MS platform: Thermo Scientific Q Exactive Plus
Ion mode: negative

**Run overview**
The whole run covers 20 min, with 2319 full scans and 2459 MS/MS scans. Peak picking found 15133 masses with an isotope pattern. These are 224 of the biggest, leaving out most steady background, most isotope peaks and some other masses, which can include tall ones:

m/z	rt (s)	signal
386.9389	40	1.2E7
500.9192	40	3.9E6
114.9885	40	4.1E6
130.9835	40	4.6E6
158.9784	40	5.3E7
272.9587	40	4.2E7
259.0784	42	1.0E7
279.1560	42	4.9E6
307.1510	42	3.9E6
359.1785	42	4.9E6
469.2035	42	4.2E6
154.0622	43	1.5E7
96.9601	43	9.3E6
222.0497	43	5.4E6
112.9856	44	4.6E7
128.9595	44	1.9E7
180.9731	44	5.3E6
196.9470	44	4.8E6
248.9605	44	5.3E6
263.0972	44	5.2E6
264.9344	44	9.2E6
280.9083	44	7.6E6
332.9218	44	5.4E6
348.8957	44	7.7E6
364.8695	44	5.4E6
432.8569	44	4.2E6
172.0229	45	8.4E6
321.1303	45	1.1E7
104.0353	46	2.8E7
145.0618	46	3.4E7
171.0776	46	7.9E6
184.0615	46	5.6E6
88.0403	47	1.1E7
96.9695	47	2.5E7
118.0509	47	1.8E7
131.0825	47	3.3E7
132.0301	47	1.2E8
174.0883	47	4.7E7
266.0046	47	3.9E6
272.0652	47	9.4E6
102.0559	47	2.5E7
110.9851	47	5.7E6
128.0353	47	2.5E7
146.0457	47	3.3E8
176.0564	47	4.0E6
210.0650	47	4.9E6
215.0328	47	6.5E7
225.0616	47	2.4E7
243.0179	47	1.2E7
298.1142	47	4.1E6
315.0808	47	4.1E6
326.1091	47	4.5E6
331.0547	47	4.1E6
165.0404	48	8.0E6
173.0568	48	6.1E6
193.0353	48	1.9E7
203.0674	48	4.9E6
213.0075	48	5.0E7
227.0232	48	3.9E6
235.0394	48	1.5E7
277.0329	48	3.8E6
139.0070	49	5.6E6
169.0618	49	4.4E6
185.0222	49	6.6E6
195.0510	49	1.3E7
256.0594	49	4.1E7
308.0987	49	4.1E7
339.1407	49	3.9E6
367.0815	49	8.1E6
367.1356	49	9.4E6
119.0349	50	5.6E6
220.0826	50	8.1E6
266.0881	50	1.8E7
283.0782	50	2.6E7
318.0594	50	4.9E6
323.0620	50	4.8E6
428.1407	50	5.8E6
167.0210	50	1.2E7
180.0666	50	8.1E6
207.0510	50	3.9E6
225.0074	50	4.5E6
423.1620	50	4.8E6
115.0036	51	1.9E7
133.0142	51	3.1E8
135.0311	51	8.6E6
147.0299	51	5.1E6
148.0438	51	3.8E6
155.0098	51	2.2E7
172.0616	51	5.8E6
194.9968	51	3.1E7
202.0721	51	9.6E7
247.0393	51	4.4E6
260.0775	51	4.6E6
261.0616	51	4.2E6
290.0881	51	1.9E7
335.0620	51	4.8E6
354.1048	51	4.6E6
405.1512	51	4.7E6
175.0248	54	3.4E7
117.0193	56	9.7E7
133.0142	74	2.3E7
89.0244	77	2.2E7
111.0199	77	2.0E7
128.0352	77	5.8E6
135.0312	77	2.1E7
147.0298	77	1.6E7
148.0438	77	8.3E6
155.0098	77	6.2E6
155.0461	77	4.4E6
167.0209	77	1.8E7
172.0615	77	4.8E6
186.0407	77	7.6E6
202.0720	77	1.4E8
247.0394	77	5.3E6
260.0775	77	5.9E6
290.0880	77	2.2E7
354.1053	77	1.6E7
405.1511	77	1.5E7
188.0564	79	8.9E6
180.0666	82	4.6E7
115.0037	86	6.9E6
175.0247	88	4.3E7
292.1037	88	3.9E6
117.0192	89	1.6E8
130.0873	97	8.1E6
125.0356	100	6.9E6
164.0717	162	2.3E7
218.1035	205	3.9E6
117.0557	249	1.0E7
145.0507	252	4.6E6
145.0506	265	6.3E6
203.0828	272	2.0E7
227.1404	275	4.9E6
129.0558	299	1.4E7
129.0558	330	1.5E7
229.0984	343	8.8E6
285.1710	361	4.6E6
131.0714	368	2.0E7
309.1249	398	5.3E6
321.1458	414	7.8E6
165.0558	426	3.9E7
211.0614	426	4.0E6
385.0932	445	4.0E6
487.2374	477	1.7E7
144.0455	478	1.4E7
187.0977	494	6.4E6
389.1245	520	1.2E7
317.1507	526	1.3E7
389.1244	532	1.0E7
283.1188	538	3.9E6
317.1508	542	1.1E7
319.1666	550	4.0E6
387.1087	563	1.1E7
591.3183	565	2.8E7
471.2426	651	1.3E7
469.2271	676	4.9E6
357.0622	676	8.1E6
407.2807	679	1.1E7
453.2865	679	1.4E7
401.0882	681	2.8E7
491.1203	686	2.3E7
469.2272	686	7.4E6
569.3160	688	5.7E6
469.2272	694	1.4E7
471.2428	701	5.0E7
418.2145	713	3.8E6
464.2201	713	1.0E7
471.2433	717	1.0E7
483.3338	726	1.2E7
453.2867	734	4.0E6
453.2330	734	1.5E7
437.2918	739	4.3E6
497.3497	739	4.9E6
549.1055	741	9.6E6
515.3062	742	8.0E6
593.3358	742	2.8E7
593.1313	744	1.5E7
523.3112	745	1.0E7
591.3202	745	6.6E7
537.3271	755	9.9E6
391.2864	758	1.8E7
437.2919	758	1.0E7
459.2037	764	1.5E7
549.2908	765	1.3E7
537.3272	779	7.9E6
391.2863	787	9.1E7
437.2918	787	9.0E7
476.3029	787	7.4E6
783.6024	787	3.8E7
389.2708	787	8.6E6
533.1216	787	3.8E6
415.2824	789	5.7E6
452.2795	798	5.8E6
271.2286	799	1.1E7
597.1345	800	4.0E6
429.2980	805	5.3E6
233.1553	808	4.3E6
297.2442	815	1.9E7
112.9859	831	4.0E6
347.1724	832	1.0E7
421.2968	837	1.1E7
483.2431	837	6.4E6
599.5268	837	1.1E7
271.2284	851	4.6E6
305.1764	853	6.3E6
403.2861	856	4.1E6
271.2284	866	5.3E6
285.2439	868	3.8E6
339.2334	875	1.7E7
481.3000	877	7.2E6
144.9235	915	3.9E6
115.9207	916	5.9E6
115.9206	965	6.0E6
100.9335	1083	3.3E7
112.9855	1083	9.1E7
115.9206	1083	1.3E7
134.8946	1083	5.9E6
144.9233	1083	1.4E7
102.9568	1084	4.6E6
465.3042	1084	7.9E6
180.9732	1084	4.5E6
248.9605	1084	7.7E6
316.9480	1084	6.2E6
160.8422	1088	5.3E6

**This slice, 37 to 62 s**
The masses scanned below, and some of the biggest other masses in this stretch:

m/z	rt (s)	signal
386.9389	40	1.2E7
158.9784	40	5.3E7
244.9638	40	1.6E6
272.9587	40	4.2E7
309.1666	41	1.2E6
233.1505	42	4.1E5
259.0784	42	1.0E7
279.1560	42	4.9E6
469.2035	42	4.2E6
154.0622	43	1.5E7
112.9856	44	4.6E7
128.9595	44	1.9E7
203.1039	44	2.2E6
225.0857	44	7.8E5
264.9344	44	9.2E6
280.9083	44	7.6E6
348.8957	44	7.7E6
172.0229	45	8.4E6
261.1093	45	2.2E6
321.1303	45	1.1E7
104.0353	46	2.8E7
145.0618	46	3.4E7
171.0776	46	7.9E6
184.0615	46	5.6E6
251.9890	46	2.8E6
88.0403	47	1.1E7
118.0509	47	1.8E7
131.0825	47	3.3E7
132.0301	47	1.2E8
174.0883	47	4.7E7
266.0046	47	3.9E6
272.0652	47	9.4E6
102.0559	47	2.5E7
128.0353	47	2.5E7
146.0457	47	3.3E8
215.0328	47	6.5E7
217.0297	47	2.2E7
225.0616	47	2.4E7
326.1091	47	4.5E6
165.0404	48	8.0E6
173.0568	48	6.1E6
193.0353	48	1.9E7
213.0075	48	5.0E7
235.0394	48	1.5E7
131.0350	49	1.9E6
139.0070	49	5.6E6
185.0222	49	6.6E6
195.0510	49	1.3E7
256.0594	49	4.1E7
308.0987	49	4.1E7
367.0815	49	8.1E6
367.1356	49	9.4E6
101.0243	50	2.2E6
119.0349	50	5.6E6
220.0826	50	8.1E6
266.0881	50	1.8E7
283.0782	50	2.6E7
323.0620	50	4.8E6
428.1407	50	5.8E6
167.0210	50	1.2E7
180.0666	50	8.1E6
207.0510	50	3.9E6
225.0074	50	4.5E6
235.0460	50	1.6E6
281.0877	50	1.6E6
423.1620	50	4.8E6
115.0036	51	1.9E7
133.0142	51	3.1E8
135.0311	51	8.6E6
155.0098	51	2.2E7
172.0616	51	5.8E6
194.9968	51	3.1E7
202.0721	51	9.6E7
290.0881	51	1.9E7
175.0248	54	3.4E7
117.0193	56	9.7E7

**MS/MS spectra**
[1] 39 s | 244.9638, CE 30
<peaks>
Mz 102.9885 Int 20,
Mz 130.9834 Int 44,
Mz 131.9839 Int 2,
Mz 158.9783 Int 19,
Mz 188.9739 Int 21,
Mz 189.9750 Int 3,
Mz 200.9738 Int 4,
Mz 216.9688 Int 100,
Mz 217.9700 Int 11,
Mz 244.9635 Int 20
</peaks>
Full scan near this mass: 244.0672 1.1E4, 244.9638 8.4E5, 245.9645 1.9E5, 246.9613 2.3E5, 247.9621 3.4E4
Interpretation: Likely inorganic or metal-containing ion.

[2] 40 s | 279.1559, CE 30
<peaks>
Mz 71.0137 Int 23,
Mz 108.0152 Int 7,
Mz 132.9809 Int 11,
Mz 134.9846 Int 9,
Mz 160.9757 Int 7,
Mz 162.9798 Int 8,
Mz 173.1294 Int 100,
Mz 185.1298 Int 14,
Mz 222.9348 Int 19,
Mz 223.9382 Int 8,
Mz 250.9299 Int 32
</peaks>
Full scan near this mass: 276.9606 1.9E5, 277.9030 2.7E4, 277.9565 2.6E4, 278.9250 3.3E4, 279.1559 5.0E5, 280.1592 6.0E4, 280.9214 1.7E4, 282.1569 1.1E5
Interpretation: Tentative composition C11H23N2O6-. This ion alone may not settle the call.
Fragment ions: 71.0137 C3H3O2- | 173.1294 C8H17N2O2- | 185.1298 C9H17N2O2-

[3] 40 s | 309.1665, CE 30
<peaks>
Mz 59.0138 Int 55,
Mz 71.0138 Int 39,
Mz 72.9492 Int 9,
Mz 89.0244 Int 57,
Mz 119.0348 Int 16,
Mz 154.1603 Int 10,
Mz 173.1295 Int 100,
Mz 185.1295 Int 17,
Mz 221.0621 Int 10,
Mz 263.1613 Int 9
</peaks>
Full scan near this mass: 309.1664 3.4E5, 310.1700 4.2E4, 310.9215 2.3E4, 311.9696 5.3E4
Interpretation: Ion formula C12H25N2O7-; adduct and structure open. Class: Organooxygen compounds.
Fragment ions: 59.0138 C2H3O2- | 71.0138 C3H3O2- | 89.0244 C3H5O3- | 119.0348 C4H7O4- | 154.1603 C10H20N- | 173.1295 C8H17N2O2- | 185.1295 C9H17N2O2- | 263.1613 C11H23N2O5-

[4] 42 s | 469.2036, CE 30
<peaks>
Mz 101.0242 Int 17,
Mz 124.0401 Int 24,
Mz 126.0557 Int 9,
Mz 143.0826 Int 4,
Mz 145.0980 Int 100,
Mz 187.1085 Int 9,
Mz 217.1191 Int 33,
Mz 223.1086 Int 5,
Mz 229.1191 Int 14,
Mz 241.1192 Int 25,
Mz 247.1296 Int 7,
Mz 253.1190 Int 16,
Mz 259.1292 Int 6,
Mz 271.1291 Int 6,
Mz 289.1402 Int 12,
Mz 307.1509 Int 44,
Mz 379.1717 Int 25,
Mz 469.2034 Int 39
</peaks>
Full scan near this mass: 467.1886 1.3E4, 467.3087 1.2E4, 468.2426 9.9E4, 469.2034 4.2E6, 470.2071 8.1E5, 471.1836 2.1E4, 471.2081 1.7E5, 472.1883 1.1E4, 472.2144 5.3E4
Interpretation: Ion C18H33N2O12-, likely [M-H]- of C18H34N2O12; structure open.
Fragment ions: 101.0242 C4H5O3- | 124.0401 C6H6NO2- | 126.0557 C6H8NO2- | 143.0826 C6H11N2O2- | 145.0980 C6H13N2O2- | 187.1085 C8H15N2O3- | 217.1191 C9H17N2O4- | 223.1086 C11H15N2O3- | 229.1191 C10H17N2O4- | 241.1192 C11H17N2O4- | 247.1296 C10H19N2O5- | 253.1190 C12H17N2O4- | 259.1292 C11H19N2O5- | 271.1291 C12H19N2O5- | 289.1402 C12H21N2O6- | 307.1509 C12H23N2O7- | 379.1717 C15H27N2O9- | 469.2034 C18H33N2O12- (precursor)
Structure candidates for C18H34N2O12 [M-H]-, most likely first: NC(CCCCNCC(=O)C(O)C(OC1OC(CO)C(O)C(O)C1O)C(O)CO)C(=O)O: 13% | NC(CCCCNCC1(O)OCC(O)C(OC2OC(CO)C(O)C(O)C2O)C1O)C(=O)O: 7% | O=C(O)C(CCCCNCC(=O)C(O)C(O)C(O)CO)NCC(=O)C(O)C(O)C(O)CO: 6% | none of these: 74%

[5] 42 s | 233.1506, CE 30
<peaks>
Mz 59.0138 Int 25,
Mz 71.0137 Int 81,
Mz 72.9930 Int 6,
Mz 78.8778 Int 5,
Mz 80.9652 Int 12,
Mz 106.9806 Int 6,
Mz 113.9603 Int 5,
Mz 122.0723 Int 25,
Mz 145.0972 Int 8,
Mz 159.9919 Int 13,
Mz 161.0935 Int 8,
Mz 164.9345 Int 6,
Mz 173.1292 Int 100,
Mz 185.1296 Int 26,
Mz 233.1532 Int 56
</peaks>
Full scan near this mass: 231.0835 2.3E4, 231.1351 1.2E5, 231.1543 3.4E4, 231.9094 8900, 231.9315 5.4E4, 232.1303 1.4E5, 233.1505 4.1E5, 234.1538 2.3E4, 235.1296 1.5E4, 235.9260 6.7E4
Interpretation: Mass differences fit C2H4O2 to 173.1292. Tentative formulas, best first: C10H21N2O4- 0.85. The first would be C10H22N2O4 as [M-H]-. Under C10H21N2O4-: assigned product ions: 185.1296 C9H17N2O2-, 173.1292 C8H17N2O2-, 161.0935 C6H13N2O3-, 145.0972 C6H13N2O2-, 72.9930 C2HO3-, 71.0137 C3H3O2-, 59.0138 C2H3O2-.

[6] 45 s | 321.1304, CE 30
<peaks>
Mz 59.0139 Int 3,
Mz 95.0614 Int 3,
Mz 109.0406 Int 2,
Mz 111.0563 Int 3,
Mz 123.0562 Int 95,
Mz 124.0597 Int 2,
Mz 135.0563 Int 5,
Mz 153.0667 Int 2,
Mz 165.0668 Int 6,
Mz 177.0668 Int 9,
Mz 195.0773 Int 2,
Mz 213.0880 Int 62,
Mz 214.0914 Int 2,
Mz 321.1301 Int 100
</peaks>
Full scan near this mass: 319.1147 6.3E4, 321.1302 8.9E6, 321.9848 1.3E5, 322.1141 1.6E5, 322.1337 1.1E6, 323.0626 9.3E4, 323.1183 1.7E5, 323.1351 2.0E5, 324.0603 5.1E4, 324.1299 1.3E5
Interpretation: Tentative composition C12H21N2O8-.
Fragment ions: 123.0562 C6H7N2O- | 135.0563 C7H7N2O- | 165.0668 C8H9N2O2- | 177.0668 C9H9N2O2- | 213.0880 C9H13N2O4- | 321.1301 C12H21N2O8- (precursor)
Structure candidates for C12H22N2O8 [M-H]-, most likely first: CC(=O)NC1C(O)C(O)C(CO)OC1C(N)(C(=O)O)C(C)O: 16% | CC(C)(NC(=O)CNCC(=O)C(O)C(O)C(O)CO)C(=O)O (in silico): 4% | none of these: 80%

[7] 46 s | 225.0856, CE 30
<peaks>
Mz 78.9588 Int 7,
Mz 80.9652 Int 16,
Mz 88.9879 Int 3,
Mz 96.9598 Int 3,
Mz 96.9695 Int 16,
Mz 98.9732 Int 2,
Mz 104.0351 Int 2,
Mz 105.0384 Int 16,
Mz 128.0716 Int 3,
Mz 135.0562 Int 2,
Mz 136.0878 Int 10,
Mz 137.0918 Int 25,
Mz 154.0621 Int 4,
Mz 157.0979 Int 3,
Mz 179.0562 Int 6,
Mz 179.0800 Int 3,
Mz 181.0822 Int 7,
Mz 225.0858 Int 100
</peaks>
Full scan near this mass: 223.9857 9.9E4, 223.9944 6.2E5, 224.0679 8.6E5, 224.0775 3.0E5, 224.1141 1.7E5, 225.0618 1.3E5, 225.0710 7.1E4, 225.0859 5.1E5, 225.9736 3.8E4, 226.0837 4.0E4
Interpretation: Ion formula C8H14N2NaO4-; adduct and structure open. This ion alone may not settle the call.

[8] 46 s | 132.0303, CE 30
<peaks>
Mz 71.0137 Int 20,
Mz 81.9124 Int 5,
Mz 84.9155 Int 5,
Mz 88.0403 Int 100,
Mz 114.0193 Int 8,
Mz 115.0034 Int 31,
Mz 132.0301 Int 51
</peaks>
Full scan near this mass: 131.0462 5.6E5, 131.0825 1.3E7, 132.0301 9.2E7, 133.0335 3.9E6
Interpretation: Ion formula C4H6NO4-; adduct and structure open. Class: Carboxylic acids and derivatives.
Fragment ions: 71.0137 C3H3O2- | 88.0403 C3H6NO2- | 114.0193 C4H4NO3- | 115.0034 C4H3O4- | 132.0301 C4H6NO4- (precursor)

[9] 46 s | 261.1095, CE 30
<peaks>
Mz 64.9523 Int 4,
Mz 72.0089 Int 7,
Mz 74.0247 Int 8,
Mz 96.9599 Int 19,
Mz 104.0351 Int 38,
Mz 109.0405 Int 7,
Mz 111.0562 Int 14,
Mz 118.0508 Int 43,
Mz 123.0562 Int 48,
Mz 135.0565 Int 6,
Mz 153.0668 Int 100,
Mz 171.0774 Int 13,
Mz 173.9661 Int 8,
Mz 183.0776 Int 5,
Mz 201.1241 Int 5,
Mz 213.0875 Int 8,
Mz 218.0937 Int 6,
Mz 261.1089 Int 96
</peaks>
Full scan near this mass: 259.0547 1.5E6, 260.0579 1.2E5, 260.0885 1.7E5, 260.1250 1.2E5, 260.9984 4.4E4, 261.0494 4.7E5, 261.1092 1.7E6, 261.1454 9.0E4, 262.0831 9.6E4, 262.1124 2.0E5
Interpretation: Tentative composition C10H17N2O6-.
Fragment ions: 72.0089 C2H2NO2- | 74.0247 C2H4NO2- | 104.0351 C3H6NO3- | 109.0405 C5H5N2O- | 111.0562 C5H7N2O- | 118.0508 C4H8NO3- | 123.0562 C6H7N2O- | 135.0565 C7H7N2O- | 153.0668 C7H9N2O2- | 171.0774 C7H11N2O3- | 183.0776 C8H11N2O3- | 213.0875 C9H13N2O4- | 261.1089 C10H17N2O6- (precursor)

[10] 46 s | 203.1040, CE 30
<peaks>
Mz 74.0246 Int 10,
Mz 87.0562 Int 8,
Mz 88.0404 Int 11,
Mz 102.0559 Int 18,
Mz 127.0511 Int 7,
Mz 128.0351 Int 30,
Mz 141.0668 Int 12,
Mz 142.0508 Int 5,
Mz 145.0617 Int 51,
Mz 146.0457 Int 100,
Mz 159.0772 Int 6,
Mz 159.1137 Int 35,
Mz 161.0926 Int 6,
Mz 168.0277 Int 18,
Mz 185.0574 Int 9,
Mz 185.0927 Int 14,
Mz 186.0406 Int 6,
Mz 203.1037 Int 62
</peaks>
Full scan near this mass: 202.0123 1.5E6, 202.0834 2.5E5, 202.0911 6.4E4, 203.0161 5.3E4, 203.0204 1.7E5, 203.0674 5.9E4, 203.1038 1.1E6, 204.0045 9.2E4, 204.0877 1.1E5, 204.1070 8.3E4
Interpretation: Ion C8H15N2O4-, likely [M-H]- of C8H16N2O4; structure open. Class: Carboxylic acids and derivatives.
Fragment ions: 74.0246 C2H4NO2- | 87.0562 C3H7N2O- | 88.0404 C3H6NO2- | 102.0559 C4H8NO2- | 127.0511 C5H7N2O2- | 128.0351 C5H6NO3- | 141.0668 C6H9N2O2- | 142.0508 C6H8NO3- | 145.0617 C5H9N2O3- | 146.0457 C5H8NO4- | 159.0772 C6H11N2O3- | 159.1137 C7H15N2O2- | 161.0926 C6H13N2O3- | 185.0927 C8H13N2O3- | 203.1037 C8H15N2O4- (precursor)
Structure candidates for C8H16N2O4 [M-H]-, most likely first: CML - carboxymethyl lysine, NC(CCCCNCC(=O)O)C(=O)O: 17% | none of these: 83%

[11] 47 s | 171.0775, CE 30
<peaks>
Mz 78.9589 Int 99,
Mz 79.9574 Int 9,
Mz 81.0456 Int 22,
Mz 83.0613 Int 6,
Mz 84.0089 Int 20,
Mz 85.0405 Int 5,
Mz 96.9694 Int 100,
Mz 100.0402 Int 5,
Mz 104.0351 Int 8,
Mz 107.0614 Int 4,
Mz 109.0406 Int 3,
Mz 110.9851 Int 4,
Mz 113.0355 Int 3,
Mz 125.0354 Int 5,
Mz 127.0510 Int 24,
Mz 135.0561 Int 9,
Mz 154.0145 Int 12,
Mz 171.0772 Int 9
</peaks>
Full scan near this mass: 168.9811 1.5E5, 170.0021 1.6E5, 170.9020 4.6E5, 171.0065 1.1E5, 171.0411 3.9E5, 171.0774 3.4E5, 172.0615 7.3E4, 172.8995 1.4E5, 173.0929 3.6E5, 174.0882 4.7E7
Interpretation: Tentative composition C7H11N2O3-. This ion alone may not settle the call. Much of the strong signal is not assigned to this ion. The spectrum may be mixed.

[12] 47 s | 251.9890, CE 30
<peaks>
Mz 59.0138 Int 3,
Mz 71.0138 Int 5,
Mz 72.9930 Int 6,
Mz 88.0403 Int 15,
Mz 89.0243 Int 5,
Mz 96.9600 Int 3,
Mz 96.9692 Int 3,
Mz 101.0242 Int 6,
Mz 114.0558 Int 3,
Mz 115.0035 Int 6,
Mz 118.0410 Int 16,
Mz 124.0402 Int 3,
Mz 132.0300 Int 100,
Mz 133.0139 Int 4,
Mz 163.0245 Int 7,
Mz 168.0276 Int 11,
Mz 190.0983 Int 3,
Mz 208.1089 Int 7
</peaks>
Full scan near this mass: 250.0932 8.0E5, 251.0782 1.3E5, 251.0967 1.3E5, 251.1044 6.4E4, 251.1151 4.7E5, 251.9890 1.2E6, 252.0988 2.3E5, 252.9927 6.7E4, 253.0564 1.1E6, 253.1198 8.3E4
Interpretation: Tentative composition C4H8NNaO8P-. This ion alone may not settle the call.
Fragment ions: 71.0138 C3H3O2- | 72.9930 C2HO3- | 88.0403 C3H6NO2- | 89.0243 C3H5O3- | 101.0242 C4H5O3- | 115.0035 C4H3O4- | 132.0300 C4H6NO4- | 133.0139 C4H5O5-

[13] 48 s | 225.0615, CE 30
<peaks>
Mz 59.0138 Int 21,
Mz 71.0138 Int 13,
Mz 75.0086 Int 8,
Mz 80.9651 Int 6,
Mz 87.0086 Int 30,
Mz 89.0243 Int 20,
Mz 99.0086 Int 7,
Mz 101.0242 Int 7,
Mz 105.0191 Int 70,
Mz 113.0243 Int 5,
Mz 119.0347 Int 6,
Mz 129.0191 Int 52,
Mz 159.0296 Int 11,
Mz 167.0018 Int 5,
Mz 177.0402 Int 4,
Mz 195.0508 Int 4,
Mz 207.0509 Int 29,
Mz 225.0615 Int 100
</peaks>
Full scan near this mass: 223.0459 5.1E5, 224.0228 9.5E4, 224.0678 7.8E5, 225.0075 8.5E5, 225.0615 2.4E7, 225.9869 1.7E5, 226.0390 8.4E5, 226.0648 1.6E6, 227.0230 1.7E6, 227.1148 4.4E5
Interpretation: Ion formula C7H13O8-; adduct and structure open. Class: Organooxygen compounds.
Fragment ions: 59.0138 C2H3O2- | 71.0138 C3H3O2- | 75.0086 C2H3O3- | 87.0086 C3H3O3- | 89.0243 C3H5O3- | 99.0086 C4H3O3- | 101.0242 C4H5O3- | 105.0191 C3H5O4- | 113.0243 C5H5O3- | 119.0347 C4H7O4- | 129.0191 C5H5O4- | 159.0296 C6H7O5- | 177.0402 C6H9O6- | 195.0508 C6H11O7- | 207.0509 C7H11O7- | 225.0615 C7H13O8- (precursor)

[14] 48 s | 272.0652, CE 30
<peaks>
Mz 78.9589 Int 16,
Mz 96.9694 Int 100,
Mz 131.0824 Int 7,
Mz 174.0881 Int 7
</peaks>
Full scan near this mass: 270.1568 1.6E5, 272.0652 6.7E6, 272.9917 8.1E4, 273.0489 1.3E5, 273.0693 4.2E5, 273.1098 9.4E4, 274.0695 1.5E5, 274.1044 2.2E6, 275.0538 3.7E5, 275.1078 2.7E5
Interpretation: Tentative formulas, best first: C6H15N3O7P- 0.26.

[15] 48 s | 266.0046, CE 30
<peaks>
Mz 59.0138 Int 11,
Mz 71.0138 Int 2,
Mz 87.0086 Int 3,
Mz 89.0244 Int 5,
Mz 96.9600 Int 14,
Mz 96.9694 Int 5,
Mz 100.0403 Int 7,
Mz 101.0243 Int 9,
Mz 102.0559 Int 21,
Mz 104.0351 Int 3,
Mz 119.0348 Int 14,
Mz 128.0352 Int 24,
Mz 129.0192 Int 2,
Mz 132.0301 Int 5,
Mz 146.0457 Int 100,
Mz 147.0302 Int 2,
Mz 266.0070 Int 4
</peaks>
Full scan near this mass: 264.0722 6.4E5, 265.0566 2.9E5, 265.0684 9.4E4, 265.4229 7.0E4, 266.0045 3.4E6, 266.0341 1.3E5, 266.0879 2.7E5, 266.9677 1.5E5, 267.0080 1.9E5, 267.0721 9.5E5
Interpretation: Tentative composition C5H10NNaO8P-. Class: Carboxylic acids and derivatives. This ion alone may not settle the call.
Fragment ions: 59.0138 C2H3O2- | 89.0244 C3H5O3- | 96.9694 H2O4P- | 100.0403 C4H6NO2- | 101.0243 C4H5O3- | 102.0559 C4H8NO2- | 119.0348 C4H7O4- | 128.0352 C5H6NO3- | 132.0301 C4H6NO4- | 146.0457 C5H8NO4- | 266.0070 C5H10NNaO8P- (precursor)

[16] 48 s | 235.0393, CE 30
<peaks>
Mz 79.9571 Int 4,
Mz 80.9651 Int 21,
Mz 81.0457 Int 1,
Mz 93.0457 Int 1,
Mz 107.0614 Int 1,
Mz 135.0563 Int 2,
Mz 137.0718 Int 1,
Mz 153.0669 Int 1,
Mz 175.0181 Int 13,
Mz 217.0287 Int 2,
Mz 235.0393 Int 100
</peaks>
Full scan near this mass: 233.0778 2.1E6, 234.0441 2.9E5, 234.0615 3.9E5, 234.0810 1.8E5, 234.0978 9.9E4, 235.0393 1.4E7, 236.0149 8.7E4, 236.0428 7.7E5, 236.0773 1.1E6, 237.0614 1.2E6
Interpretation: Ion formula C7H11N2O5S-; adduct and structure open.
Fragment ions: 80.9651 HO3S- | 81.0457 C4H5N2- | 135.0563 C7H7N2O- | 153.0669 C7H9N2O2- | 175.0181 C5H7N2O3S- | 217.0287 C7H9N2O4S- | 235.0393 C7H11N2O5S- (precursor)

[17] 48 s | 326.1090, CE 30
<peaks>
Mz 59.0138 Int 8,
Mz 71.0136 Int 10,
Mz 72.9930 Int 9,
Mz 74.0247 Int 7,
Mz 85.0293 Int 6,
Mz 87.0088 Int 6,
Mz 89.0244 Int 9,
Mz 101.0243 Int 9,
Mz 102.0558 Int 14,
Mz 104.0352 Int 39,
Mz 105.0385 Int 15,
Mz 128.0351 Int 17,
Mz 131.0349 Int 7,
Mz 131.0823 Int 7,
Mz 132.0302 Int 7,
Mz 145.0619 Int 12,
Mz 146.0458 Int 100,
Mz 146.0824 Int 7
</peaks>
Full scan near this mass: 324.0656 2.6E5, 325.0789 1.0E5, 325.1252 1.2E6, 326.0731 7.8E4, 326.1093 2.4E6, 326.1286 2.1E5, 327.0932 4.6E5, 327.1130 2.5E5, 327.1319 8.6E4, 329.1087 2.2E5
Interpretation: Ion formula C11H20NO10-; adduct and structure open. This ion alone may not settle the call.
Fragment ions: 59.0138 C2H3O2- | 71.0136 C3H3O2- | 72.9930 C2HO3- | 74.0247 C2H4NO2- | 85.0293 C4H5O2- | 87.0088 C3H3O3- | 89.0244 C3H5O3- | 101.0243 C4H5O3- | 102.0558 C4H8NO2- | 104.0352 C3H6NO3- | 128.0351 C5H6NO3- | 131.0349 C5H7O4- | 132.0302 C4H6NO4- | 146.0458 C5H8NO4- | 146.0824 C6H12NO3-

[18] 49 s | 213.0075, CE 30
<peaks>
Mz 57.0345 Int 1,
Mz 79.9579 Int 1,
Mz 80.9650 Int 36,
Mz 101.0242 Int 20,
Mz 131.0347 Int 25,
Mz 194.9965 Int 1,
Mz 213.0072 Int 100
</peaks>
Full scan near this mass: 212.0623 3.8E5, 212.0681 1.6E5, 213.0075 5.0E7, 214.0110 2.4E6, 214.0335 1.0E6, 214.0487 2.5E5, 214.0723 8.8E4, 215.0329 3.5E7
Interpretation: Ion formula C5H9O7S-; adduct and structure open.
Fragment ions: 80.9650 HO3S- | 101.0242 C4H5O3- | 131.0347 C5H7O4- | 213.0072 C5H9O7S- (precursor)

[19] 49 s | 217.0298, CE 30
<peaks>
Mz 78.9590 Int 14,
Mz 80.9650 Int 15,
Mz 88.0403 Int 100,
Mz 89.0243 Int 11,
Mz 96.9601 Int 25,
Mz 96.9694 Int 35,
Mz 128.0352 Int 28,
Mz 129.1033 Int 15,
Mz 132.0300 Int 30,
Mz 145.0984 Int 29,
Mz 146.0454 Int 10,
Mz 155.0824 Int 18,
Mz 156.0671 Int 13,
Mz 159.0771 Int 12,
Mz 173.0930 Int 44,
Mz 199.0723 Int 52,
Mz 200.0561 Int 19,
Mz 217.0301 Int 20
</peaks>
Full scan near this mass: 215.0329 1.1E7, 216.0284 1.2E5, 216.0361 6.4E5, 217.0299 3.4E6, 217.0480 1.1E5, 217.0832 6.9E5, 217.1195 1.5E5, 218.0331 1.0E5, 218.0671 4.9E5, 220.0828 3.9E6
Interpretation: No confident match or formula.

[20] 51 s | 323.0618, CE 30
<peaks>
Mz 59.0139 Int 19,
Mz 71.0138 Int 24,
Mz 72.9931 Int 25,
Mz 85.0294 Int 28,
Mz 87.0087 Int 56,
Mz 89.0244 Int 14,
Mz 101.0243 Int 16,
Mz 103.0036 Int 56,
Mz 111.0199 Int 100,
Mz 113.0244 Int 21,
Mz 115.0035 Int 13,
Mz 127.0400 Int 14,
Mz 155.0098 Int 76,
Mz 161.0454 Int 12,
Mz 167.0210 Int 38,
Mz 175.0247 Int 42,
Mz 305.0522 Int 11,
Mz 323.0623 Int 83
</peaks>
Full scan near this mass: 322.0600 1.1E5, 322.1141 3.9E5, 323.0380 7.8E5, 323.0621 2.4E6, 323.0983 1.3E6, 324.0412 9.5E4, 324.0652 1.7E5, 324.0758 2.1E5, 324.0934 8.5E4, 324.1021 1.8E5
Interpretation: Tentative composition C11H15O11-.
Fragment ions: 59.0139 C2H3O2- | 71.0138 C3H3O2- | 72.9931 C2HO3- | 85.0294 C4H5O2- | 87.0087 C3H3O3- | 89.0244 C3H5O3- | 101.0243 C4H5O3- | 103.0036 C3H3O4- | 115.0035 C4H3O4- | 127.0400 C6H7O3- | 161.0454 C6H9O5- | 175.0247 C6H7O6- | 305.0522 C11H13O10- | 323.0623 C11H15O11- (precursor)

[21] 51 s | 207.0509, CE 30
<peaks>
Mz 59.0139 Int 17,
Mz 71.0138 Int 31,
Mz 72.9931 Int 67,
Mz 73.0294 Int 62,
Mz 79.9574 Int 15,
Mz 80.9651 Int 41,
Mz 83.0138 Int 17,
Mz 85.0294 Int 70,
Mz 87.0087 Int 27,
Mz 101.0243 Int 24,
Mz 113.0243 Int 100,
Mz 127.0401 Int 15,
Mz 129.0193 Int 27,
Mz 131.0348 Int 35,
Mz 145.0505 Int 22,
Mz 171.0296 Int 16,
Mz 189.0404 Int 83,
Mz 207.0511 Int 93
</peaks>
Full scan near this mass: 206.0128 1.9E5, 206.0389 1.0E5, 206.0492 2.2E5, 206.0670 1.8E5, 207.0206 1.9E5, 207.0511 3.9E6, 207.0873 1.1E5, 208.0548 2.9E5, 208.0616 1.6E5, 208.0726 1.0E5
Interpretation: Ion formula C7H11O7-; adduct and structure open.
Fragment ions: 59.0139 C2H3O2- | 71.0138 C3H3O2- | 72.9931 C2HO3- | 73.0294 C3H5O2- | 83.0138 C4H3O2- | 85.0294 C4H5O2- | 87.0087 C3H3O3- | 101.0243 C4H5O3- | 113.0243 C5H5O3- | 127.0401 C6H7O3- | 129.0193 C5H5O4- | 131.0348 C5H7O4- | 145.0505 C6H9O4- | 171.0296 C7H7O5- | 189.0404 C7H9O6- | 207.0511 C7H11O7- (precursor)

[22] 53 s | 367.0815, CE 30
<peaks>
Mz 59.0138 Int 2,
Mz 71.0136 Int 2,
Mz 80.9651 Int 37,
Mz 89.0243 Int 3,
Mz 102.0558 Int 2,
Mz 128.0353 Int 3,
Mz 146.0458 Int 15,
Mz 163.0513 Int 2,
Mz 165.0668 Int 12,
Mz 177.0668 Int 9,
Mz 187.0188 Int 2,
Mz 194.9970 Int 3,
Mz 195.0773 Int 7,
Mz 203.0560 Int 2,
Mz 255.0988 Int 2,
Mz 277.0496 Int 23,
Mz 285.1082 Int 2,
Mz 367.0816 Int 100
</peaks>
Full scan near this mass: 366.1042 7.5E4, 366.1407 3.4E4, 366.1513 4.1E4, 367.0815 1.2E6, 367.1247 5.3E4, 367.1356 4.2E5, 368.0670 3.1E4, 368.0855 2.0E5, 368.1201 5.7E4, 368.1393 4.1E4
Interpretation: Best formula C12H20N2O9S as [M-H]-; not identified further.
Fragment ions: 59.0138 C2H3O2- | 71.0136 C3H3O2- | 80.9651 HO3S- | 89.0243 C3H5O3- | 102.0558 C4H8NO2- | 128.0353 C5H6NO3- | 146.0458 C5H8NO4- | 163.0513 C8H7N2O2- | 165.0668 C8H9N2O2- | 177.0668 C9H9N2O2- | 187.0188 C6H7N2O3S- | 194.9970 C5H7O6S- | 195.0773 C9H11N2O3- | 203.0560 C8H11O6- | 255.0988 C11H15N2O5- | 277.0496 C9H13N2O6S- | 285.1082 C12H17N2O6- | 367.0816 C12H19N2O9S- (precursor)

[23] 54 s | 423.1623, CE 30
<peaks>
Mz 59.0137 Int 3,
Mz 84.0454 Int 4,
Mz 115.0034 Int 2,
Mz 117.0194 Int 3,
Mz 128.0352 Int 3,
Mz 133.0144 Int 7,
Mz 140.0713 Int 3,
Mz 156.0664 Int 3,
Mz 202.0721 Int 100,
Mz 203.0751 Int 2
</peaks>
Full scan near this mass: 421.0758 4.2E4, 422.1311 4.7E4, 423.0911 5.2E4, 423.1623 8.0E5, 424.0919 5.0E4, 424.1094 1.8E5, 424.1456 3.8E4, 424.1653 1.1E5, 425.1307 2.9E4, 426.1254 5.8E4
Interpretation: Tentative composition C16H27N2O11-.
Fragment ions: 84.0454 C4H6NO- | 133.0144 C4H5O5- | 202.0721 C8H12NO5-

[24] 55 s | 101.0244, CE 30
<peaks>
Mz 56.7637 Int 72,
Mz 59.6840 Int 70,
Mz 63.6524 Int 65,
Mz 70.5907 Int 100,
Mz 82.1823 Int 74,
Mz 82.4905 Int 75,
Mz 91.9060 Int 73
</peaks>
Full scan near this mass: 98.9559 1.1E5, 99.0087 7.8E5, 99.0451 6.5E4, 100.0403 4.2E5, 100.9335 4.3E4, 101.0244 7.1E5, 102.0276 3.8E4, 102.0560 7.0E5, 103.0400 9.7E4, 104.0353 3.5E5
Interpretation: Appears at about the same time as scan 18, whose fragments include this mass, so it may be a piece formed before the scan. Without that clue: Ion formula C4H5O3-; adduct and structure open. This ion alone may not settle the call. Much of the strong signal is not assigned to this ion.

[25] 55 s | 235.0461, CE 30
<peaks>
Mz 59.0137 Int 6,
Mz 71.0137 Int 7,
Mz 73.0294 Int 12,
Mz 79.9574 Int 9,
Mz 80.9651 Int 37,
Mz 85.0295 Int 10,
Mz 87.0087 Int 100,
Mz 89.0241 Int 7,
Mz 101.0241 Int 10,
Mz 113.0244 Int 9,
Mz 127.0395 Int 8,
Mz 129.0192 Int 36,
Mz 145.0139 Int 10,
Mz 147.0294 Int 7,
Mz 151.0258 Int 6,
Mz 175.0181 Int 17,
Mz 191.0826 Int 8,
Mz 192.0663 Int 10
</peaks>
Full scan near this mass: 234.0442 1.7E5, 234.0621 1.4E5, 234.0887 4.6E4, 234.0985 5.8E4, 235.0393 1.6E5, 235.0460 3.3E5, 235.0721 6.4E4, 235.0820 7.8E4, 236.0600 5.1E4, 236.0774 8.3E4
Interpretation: No annotation.

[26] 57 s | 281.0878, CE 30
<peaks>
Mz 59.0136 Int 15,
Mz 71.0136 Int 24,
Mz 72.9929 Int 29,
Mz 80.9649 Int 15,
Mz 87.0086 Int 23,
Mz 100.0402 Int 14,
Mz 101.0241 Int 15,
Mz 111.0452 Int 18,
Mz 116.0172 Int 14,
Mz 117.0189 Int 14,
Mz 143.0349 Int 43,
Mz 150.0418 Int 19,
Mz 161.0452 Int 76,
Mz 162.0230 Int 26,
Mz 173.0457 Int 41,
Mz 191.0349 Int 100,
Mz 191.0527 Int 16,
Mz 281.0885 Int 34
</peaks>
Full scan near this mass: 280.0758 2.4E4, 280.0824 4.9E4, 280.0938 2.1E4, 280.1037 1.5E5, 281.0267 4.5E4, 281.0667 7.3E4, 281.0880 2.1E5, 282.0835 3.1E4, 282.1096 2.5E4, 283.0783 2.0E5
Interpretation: Tentative composition C10H17O9-.
Fragment ions: 59.0136 C2H3O2- | 71.0136 C3H3O2- | 72.9929 C2HO3- | 87.0086 C3H3O3- | 101.0241 C4H5O3- | 111.0452 C6H7O2- | 117.0189 C4H5O4- | 143.0349 C6H7O4- | 161.0452 C6H9O5- | 173.0457 C7H9O5- | 191.0349 C10H7O4- | 281.0885 C10H17O9- (precursor)

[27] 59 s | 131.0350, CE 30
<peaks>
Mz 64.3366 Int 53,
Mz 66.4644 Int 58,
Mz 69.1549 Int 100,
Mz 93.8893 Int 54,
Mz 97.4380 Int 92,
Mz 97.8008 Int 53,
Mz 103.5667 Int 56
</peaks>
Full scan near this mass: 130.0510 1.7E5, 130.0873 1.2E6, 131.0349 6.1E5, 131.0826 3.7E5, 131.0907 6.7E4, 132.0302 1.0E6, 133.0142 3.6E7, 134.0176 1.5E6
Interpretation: Elutes with scan 18, whose fragments include this mass, so it may be a piece formed before the scan. Going by this scan only: Ion formula C5H7O4-; adduct and structure open. A better scan would help confirm this. Much of the strong signal is not assigned to this ion.

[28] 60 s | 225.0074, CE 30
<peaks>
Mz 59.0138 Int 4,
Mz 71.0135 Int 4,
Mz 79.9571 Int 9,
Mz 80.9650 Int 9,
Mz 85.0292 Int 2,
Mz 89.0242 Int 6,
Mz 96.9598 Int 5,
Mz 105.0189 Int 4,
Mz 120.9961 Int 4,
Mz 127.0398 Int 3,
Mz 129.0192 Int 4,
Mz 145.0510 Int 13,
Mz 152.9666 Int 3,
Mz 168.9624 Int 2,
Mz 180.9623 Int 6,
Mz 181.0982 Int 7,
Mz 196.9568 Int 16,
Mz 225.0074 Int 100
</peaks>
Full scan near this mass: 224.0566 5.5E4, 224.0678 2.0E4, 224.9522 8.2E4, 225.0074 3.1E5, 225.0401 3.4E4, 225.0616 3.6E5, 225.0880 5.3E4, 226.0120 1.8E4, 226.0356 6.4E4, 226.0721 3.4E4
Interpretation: Ion formula C6H9O7S-; adduct and structure open. A better scan would help confirm this. The spectrum may be mixed.
Fragment ions: 59.0138 C2H3O2- | 71.0135 C3H3O2- | 80.9650 HO3S- | 85.0292 C4H5O2- | 89.0242 C3H5O3- | 96.9598 HO4S- | 105.0189 C3H5O4- | 120.9961 C3H5O3S- | 127.0398 C6H7O3- | 129.0192 C5H5O4- | 145.0510 C6H9O4- | 225.0074 C6H9O7S- (precursor)

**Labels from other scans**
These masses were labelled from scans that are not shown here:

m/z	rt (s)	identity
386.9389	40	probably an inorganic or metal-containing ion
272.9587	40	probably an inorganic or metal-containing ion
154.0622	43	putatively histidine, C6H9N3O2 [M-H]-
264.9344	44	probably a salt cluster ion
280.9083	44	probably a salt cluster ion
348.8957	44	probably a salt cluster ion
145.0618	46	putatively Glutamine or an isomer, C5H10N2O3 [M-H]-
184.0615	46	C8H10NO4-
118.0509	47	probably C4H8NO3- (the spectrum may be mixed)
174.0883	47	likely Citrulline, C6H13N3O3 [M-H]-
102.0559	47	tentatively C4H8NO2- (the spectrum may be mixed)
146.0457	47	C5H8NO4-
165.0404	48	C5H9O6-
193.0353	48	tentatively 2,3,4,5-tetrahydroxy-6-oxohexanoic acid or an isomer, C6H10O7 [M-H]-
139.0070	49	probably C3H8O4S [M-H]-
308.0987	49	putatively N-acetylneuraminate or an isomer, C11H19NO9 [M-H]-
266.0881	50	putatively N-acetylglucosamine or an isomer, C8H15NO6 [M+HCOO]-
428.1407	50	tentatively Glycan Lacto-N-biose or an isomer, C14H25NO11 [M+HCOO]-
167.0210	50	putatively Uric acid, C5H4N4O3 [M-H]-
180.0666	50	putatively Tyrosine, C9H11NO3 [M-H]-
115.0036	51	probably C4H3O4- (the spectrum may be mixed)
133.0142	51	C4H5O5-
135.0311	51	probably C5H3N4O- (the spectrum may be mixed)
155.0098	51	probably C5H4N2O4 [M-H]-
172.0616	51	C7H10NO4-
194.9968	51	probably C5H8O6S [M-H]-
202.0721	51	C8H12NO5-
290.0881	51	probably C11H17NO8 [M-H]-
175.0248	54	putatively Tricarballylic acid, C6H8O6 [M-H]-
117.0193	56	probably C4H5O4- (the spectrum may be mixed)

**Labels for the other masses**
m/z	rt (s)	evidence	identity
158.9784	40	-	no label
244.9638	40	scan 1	probably an inorganic or metal-containing ion
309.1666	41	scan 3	C12H25N2O7-
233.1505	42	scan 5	no label
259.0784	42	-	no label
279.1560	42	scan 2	tentatively C11H23N2O6-
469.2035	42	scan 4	probably C18H34N2O12 [M-H]-
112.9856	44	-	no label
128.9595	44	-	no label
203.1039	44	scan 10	probably C8H16N2O4 [M-H]-
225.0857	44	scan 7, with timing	probably [M+Na-2H]- of the molecule that gives 203.1039 (C8H16N2O4)
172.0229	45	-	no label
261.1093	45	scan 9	tentatively C10H17N2O6-
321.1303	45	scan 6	tentatively C12H21N2O8-
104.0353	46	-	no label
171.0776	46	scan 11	tentatively C7H11N2O3- (the spectrum may be mixed)
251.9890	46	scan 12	tentatively C4H8NNaO8P-
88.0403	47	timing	probably an in-source fragment of the molecule that gives 132.0301 (C4H6NO4-)
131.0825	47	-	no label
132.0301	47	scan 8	C4H6NO4-
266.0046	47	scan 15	tentatively C5H10NNaO8P-
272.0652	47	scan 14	no label
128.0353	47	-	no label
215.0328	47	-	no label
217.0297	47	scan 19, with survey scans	probably an isotope peak of 215.0328
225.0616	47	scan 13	C7H13O8-
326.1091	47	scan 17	probably C11H20NO10-
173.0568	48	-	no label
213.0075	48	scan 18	C5H9O7S-
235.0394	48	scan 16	C7H11N2O5S-
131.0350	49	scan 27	probably C5H7O4- (the spectrum may be mixed)
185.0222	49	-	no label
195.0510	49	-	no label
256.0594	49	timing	probably [M+Cl]- of the molecule that gives 266.0881 (putatively N-acetylglucosamine or an isomer)
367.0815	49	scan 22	probably C12H20N2O9S [M-H]-
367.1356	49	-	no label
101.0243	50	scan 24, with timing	C4H5O3-, probably an in-source fragment of the molecule that gives 207.0510 (C7H11O7-)
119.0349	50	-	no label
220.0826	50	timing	probably [M-H]- of the molecule that gives 266.0881 (putatively N-acetylglucosamine or an isomer)
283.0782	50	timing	probably [M+NO3]- of the molecule that gives 266.0881 (putatively N-acetylglucosamine or an isomer)
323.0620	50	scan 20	tentatively C11H15O11-
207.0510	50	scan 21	C7H11O7-
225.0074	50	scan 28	probably C6H9O7S- (the spectrum may be mixed)
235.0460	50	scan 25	no label
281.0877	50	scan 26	tentatively C10H17O9-
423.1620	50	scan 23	tentatively C16H27N2O11-

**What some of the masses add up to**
- At 44 s, 2 masses probably come from one molecule, C8H16N2O4: 203.1039 [M-H]- and 225.0857 [M+Na-2H]-.
- At 50 s, 4 masses probably come from one molecule, putatively N-acetylglucosamine or an isomer (C8H15NO6): 266.0881 [M+HCOO]-, 220.0826 [M-H]-, 256.0594 [M+Cl]- and 283.0782 [M+NO3]-.